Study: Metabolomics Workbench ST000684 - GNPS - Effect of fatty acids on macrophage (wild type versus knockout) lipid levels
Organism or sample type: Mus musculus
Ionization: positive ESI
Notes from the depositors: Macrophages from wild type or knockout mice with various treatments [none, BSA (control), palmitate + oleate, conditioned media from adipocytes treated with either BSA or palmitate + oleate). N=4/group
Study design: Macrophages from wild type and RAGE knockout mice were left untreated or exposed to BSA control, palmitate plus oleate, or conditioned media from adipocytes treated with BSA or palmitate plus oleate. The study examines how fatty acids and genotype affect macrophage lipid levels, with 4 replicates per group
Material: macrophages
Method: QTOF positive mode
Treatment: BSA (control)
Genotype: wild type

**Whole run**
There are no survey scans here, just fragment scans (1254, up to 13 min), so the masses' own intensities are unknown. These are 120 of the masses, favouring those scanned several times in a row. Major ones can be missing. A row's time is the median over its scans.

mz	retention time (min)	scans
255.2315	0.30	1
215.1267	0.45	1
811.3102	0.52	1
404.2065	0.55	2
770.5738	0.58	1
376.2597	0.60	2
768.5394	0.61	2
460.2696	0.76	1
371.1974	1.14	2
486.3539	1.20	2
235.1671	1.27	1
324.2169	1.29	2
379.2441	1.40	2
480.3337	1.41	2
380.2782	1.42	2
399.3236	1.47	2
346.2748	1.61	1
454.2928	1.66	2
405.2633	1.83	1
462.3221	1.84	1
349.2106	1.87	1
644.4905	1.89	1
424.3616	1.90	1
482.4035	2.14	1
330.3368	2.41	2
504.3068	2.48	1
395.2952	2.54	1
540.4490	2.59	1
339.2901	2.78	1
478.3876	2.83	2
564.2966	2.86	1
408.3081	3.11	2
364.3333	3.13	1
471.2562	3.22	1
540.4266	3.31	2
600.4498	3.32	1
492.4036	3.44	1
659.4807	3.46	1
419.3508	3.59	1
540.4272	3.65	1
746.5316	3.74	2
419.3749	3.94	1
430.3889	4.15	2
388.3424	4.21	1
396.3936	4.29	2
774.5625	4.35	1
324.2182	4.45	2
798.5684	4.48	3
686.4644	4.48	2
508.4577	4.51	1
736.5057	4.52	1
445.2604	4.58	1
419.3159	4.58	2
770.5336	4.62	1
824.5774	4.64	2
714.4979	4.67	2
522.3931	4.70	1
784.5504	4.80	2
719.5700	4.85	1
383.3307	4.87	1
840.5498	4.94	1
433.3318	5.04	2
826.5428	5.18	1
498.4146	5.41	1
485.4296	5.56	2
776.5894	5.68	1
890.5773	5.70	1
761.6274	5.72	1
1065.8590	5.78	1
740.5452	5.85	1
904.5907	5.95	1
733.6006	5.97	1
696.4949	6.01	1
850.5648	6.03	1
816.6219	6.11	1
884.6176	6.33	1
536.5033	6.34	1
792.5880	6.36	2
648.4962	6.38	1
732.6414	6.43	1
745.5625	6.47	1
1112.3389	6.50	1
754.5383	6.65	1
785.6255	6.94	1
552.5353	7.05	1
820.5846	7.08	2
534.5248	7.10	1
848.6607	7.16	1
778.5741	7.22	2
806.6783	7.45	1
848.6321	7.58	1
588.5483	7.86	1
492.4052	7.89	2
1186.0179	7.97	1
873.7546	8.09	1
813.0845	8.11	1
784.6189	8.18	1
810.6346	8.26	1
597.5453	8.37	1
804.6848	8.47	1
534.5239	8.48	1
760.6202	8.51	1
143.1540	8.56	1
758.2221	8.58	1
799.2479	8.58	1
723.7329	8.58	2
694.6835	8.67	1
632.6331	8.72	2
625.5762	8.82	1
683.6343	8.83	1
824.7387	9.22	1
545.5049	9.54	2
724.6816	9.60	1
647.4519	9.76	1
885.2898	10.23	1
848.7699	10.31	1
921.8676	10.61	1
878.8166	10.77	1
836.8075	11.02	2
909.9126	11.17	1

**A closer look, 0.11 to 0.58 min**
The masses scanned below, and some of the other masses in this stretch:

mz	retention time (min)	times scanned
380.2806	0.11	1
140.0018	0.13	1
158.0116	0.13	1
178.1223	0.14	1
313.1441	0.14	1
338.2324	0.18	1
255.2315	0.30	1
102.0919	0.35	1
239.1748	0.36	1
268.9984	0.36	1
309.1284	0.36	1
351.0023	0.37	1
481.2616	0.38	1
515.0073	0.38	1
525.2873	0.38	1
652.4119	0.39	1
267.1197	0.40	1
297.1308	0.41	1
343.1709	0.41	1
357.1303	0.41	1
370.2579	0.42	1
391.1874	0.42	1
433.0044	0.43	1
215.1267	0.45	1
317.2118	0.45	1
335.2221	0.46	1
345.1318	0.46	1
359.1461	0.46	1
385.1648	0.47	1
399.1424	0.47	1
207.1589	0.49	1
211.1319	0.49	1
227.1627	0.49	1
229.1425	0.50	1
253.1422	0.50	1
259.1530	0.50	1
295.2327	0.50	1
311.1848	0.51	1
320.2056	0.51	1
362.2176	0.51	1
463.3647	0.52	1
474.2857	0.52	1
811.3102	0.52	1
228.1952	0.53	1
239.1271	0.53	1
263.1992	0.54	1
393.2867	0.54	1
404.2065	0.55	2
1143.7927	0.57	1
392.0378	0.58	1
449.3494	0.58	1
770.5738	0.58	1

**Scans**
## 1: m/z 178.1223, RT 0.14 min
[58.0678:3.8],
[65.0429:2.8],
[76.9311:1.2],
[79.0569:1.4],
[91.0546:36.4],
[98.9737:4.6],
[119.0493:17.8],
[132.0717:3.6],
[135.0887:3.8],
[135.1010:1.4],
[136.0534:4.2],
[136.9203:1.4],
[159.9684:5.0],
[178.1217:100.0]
The ion is C11H16NO+.
Fragment ions: 178.1217 = C11H16NO+ (precursor) | 119.0493 = C8H7O+ (C3H9N lost) | 91.0546 = C7H7+ (C4H9NO lost)

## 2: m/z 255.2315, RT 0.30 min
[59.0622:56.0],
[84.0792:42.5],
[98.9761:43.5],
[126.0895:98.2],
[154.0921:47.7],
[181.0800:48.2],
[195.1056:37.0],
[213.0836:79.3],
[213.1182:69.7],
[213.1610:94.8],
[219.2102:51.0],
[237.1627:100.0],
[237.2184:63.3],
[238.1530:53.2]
Precursor loses 2 H2O to 219.2102. Formula: undetermined. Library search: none.

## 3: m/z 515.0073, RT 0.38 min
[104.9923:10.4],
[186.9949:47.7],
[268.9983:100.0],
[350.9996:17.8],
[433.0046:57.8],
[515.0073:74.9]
Probably not a sample metabolite as such: salt cluster ion, C12H18O12Na7+.

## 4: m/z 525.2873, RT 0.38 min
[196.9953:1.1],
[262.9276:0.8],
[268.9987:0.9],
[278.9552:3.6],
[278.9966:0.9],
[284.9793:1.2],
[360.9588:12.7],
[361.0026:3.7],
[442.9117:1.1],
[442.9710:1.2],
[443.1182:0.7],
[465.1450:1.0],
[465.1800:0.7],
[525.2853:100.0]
Tentative composition C22H46NaO12+. Another ion of the same compound would help confirm this.

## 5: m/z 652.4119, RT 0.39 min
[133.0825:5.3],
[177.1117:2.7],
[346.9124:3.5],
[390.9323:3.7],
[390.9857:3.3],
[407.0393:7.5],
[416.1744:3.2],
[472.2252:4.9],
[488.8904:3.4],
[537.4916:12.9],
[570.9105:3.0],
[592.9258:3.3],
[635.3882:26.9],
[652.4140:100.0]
Tentative composition C28H62NO15+. This spectrum alone may not be enough to confirm it.

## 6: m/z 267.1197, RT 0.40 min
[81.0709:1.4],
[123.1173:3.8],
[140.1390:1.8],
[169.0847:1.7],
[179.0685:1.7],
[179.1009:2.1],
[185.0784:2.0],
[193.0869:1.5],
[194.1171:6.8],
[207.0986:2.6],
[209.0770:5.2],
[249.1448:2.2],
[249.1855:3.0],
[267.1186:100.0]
Tentative composition C12H20NaO5+. This spectrum alone may not be enough to confirm it.

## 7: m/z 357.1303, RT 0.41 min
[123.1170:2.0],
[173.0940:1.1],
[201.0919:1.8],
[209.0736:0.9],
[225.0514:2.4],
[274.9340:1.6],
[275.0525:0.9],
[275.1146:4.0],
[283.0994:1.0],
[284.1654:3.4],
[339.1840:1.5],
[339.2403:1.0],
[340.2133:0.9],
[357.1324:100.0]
Fragments with one fitting formula: 123.1170 C9H15+. Formula: undetermined. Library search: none.

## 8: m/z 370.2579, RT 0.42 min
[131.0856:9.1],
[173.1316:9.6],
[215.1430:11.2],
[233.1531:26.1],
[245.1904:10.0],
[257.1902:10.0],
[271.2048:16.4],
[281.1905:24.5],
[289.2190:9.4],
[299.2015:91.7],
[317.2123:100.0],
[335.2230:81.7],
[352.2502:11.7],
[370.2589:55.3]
C20H36NO5+; most likely C20H32O5 as [M+NH4]+. No structure assigned. Class: Fatty Acyls.
Fragment ions: 370.2589 = C20H36NO5+ (precursor) | 352.2502 = C20H34NO4+ (H2O lost) | 335.2230 = C20H31O4+ (H2O + NH3 lost) | 317.2123 = C20H29O3+ (2 H2O + NH3 lost) | 299.2015 = C20H27O2+ | 281.1905 = C20H25O+ | 271.2048 = C19H27O+ | 257.1902 = C18H25O+ | 245.1904 = C17H25O+ | 173.1316 = C13H17+ | 131.0856 = C10H11+

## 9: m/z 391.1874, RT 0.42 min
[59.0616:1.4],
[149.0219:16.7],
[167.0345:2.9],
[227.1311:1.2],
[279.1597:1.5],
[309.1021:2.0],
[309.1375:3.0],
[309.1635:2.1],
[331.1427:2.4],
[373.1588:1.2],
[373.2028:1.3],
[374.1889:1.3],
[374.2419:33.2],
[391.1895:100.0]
Appears at about the same time as scan 8, and together they fit one molecule, C20H32O5, as [M+NH4]+ there and [M+K]+ here. So this ion is probably C20H32KO5+.

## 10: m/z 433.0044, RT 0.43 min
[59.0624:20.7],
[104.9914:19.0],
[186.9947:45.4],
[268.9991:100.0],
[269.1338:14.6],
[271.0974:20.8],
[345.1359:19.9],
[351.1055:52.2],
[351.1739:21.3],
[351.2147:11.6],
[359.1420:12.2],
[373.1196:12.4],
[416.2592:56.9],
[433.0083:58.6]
Probably not a sample metabolite as such: salt cluster ion, C10H15O10Na6+. This scan alone may not settle the call.

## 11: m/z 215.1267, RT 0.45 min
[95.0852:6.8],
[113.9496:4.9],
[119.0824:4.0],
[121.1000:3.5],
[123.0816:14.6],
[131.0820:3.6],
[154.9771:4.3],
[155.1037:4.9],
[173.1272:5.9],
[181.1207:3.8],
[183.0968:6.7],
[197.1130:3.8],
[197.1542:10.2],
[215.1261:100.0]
Tentative composition C11H19O4+. This scan alone may not settle the call.

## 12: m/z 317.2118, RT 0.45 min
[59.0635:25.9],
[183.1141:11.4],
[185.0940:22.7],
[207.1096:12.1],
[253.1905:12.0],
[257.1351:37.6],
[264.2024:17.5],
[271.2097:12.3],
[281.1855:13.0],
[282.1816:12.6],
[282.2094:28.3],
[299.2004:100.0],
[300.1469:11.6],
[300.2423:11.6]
C20H29O3+; most likely C20H28O3 as [M+H]+. No structure assigned.

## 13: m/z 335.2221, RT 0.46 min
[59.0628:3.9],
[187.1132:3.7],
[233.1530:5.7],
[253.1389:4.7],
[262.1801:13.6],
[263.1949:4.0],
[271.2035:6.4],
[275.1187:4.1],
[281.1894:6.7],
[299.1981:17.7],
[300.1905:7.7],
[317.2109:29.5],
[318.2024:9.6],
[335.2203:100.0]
Elutes with scan 8, and together they fit one molecule, C20H32O5, as [M+NH4]+ there and [M+H-H2O]+ here. So this ion is probably C20H31O4+.

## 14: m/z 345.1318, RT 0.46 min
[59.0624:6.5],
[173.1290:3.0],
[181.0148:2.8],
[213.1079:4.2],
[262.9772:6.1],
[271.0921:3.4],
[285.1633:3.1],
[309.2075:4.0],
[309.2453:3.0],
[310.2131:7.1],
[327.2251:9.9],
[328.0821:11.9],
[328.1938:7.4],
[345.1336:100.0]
Formula: undetermined. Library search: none.

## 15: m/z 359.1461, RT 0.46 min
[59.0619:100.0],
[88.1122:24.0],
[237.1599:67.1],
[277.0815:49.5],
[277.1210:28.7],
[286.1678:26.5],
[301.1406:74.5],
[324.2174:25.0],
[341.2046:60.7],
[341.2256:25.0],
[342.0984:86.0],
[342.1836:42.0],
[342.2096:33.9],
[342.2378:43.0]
Fragments with one fitting formula: 88.1122 C5H14N+. Formula: undetermined. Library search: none.

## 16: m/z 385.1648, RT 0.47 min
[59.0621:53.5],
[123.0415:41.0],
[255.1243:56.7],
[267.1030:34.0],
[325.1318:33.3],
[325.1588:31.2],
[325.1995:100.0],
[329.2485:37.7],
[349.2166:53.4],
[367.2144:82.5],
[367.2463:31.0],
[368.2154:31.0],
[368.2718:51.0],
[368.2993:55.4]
Formula: undetermined. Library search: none.

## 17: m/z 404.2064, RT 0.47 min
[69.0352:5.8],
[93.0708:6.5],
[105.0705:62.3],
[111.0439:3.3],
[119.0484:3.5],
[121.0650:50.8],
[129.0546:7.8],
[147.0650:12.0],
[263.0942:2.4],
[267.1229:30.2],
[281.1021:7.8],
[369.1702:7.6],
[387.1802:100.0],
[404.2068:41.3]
C22H30NO6+; most likely C22H26O6 as [M+NH4]+. No structure assigned.
Ranked candidates for C22H26O6 [M+NH4]+: 0.47 Cc1ccc(C2OC3COC(c4ccc(C)cc4)OC3C(C(O)CO)O2)cc1 | 0.06 Cc1cccc(C2OC3COC(c4cccc(C)c4)OC3C(C(O)CO)O2)c1 | 0.05 Cc1ccccc1C1OC2COC(c3ccccc3C)OC2C(C(O)CO)O1 | 0.04 Cc1ccc(C2OCC(C3OC(c4ccc(C)cc4)OC3C(O)CO)O2)cc1 | 0.38 none of these
Fragment ions: 404.2068 = C22H30NO6+ (precursor) | 387.1802 = C22H27O6+ (NH3 lost) | 369.1702 = C22H25O5+ (H2O + NH3 lost) | 281.1021 = C14H17O6+ | 267.1229 = C14H19O5+ | 147.0650 = C6H11O4+ | 129.0546 = C6H9O3+ | 121.0650 = C8H9O+ | 105.0705 = C8H9+ | 93.0708 = C7H9+

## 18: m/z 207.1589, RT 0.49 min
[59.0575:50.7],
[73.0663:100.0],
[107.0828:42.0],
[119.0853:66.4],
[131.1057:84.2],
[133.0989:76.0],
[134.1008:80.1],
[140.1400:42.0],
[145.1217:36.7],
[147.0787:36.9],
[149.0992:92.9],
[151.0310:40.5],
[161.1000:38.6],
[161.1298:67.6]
Formula: undetermined. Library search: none.

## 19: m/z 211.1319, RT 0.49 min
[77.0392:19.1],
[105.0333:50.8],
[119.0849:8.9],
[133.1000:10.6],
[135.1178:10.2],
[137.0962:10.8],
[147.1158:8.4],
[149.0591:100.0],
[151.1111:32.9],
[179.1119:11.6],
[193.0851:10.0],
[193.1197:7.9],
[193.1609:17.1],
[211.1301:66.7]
Precursor loses C2H4O2 to 151.1111. Ranked ion formulas (unconfirmed): C12H19O3+, score 0.87. If C12H19O3+: peaks explained: 151.1111 C10H15O+, 149.0591 C9H9O2+, 147.1158 C11H15+, 137.0962 C9H13O+, 135.1178 C10H15+, 133.1000 C10H13+, 119.0849 C9H11+, 105.0333 C7H5O+, 77.0392 C6H5+. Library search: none.

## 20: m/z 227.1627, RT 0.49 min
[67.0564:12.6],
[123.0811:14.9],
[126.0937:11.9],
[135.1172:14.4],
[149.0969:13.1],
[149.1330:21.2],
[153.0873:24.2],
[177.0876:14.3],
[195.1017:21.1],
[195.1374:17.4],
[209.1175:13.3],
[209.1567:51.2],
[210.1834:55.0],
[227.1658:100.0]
The ion is C13H23O3+. This scan alone may not settle the call.

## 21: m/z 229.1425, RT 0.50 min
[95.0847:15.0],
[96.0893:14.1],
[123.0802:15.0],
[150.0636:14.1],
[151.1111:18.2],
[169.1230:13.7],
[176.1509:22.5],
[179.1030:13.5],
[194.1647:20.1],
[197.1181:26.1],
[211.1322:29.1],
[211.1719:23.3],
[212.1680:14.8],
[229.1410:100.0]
Precursor loses H2O to 211.1322. Fragments with one fitting formula: 169.1230 C10H17O2+. Formula: undetermined. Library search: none.

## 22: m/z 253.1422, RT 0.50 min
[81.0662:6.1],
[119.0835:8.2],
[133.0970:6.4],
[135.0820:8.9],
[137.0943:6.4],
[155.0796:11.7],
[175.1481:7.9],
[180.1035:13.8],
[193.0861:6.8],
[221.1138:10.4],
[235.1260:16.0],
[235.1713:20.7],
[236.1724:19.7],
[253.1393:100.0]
Formula: undetermined. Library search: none.

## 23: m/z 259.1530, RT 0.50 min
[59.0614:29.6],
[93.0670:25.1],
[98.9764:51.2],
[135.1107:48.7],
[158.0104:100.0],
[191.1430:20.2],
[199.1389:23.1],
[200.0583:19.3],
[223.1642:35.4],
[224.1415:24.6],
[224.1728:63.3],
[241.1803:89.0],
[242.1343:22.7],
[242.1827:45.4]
Fragments with one fitting formula: 59.0614 C2H7N2+. Formula: undetermined. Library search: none.

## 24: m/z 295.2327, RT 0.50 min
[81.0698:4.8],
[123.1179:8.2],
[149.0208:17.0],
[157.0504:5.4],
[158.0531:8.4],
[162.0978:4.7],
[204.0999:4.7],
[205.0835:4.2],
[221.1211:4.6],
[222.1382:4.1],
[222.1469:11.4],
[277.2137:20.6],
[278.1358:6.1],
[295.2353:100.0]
Fragments with one fitting formula: 81.0698 C6H9+. Formula: undetermined. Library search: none.

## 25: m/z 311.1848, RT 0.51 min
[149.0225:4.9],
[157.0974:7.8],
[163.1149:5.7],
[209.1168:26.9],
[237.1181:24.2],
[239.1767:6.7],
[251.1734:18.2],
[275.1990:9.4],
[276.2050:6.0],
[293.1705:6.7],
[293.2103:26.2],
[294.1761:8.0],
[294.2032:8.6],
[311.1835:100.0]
Tentative composition C17H27O5+. This scan alone may not settle the call.

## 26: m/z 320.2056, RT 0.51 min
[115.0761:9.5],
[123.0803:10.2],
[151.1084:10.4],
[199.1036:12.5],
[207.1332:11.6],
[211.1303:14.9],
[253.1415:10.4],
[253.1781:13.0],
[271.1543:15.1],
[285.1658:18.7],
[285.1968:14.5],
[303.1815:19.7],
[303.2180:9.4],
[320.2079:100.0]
Tentative composition C15H30NO6+. This spectrum alone may not be enough to confirm it.

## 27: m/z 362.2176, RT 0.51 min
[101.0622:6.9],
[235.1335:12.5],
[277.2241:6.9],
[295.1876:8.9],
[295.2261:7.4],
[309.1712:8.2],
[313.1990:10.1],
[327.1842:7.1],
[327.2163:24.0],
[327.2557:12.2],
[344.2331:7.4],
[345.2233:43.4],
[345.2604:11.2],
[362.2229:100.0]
Formula: undetermined. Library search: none.

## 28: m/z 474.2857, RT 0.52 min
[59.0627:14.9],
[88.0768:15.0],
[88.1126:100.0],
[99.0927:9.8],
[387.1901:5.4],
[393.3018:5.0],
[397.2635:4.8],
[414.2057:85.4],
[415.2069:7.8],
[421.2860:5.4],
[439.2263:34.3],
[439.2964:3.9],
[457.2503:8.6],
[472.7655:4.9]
Fragments with one fitting formula: 99.0927 C5H11N2+, 88.1126 C5H14N+. Formula: undetermined. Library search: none.

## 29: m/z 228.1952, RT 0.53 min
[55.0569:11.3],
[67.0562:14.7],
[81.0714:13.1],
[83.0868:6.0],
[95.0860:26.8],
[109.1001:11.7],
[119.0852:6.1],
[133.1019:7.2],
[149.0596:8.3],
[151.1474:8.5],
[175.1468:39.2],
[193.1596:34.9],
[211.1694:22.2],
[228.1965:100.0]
The ion is C13H26NO2+. Class: Fatty Acyls.
Fragment ions: 228.1965 = C13H26NO2+ (precursor) | 211.1694 = C13H23O2+ (NH3 lost) | 193.1596 = C13H21O+ (H2O + NH3 lost) | 175.1468 = C13H19+ (2 H2O + NH3 lost) | 151.1474 = C11H19+ (C2H7NO2 lost) | 133.1019 = C10H13+ | 119.0852 = C9H11+ | 109.1001 = C8H13+ | 95.0860 = C7H11+

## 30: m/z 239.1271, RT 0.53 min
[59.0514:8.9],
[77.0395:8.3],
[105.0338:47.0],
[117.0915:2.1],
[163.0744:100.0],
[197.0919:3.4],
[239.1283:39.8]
C13H19O4+; most likely C13H18O4 as [M+H]+. No structure assigned. Class: Benzene and substituted derivatives.
Fragment ions: 239.1283 = C13H19O4+ (precursor) | 163.0744 = C10H11O2+ (C3H8O2 lost) | 105.0338 = C7H5O+ | 77.0395 = C6H5+

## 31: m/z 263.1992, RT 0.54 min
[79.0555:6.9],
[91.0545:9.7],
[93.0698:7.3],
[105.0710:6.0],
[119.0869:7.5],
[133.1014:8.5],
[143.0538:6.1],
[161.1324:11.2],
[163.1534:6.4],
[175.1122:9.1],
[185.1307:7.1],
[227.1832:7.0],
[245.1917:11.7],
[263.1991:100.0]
The ion is C17H27O2+. This scan alone may not settle the call.

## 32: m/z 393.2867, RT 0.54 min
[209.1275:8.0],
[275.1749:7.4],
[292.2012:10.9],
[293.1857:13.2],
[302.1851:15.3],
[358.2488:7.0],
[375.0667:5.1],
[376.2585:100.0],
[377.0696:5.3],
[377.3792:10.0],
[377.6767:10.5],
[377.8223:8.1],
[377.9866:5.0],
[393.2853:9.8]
[M+NH4]+ of C21H33N3O3; best candidate, uncertain: CC(C)(C)C(=O)Nc1cc(NC(=O)C(C)(C)C)cc(NC(=O)C(C)(C)C)c1. Class: Benzene and substituted derivatives.
Ranked candidates for C21H33N3O3 [M+NH4]+: 0.62 CC(C)(C)C(=O)Nc1cc(NC(=O)C(C)(C)C)cc(NC(=O)C(C)(C)C)c1 | 0.05 N-[3,5-bis(2-methylbutanoylamino)phenyl]-2-methylbutanamide, CCC(C)C(=O)Nc1cc(NC(=O)C(C)CC)cc(NC(=O)C(C)CC)c1 | 0.33 none of these
Fragment ions: 393.2853 = C21H37N4O3+ (precursor) | 376.2585 = C21H34N3O3+ (NH3 lost) | 358.2488 = C21H32N3O2+ (H2O + NH3 lost) | 302.1851 = C19H26O3+• | 293.1857 = C16H25N2O3+ | 292.2012 = C16H26N3O2+ | 275.1749 = C16H23N2O2+ | 209.1275 = C11H17N2O2+

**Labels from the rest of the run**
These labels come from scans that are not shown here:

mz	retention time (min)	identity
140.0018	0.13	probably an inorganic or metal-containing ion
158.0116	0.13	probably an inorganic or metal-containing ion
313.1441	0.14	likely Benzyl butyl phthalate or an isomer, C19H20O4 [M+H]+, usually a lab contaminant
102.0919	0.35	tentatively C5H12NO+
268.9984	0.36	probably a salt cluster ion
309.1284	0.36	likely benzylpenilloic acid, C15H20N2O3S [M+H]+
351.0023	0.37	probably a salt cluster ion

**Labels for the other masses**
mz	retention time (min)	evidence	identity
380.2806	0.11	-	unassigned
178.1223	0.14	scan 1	C11H16NO+
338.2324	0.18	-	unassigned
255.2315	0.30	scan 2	unassigned
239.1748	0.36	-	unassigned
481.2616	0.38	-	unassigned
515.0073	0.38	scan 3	probably a salt cluster ion
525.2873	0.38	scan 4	tentatively C22H46NaO12+
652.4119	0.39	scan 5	tentatively C28H62NO15+
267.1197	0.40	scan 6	tentatively C12H20NaO5+
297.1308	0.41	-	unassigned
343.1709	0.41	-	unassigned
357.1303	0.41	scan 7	unassigned
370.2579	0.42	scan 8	probably C20H32O5 [M+NH4]+
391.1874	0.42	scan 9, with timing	probably [M+K]+ of the molecule that gives 370.2579 (C20H32O5)
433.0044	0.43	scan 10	probably a salt cluster ion
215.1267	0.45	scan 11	tentatively C11H19O4+
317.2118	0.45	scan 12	probably C20H28O3 [M+H]+
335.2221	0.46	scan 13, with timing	probably [M+H-H2O]+ of the molecule that gives 370.2579 (C20H32O5)
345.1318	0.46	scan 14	unassigned
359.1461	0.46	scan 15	unassigned
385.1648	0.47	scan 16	unassigned
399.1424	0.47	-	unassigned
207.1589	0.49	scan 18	unassigned
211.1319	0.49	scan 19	unassigned
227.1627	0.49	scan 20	probably C13H23O3+
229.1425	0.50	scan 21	unassigned
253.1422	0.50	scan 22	unassigned
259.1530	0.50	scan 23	unassigned
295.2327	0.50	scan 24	unassigned
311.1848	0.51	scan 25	tentatively C17H27O5+
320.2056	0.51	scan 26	tentatively C15H30NO6+
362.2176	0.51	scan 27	unassigned
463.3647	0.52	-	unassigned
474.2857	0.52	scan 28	unassigned
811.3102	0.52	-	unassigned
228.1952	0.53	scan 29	C13H26NO2+
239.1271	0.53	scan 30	probably C13H18O4 [M+H]+
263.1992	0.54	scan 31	probably C17H27O2+
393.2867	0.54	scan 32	tentatively CC(C)(C)C(=O)Nc1cc(NC(=O)C(C)(C)C)cc(NC(=O)C(C)(C)C)c1, C21H33N3O3 [M+NH4]+, usually a lab contaminant
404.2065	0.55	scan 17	probably C22H26O6 [M+NH4]+
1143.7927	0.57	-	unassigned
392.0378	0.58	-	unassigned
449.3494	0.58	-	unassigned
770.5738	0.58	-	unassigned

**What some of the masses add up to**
- At 0.42 min, 3 masses probably come from one molecule, C20H32O5: 370.2579 [M+NH4]+, 391.1874 [M+K]+ and 335.2221 [M+H-H2O]+.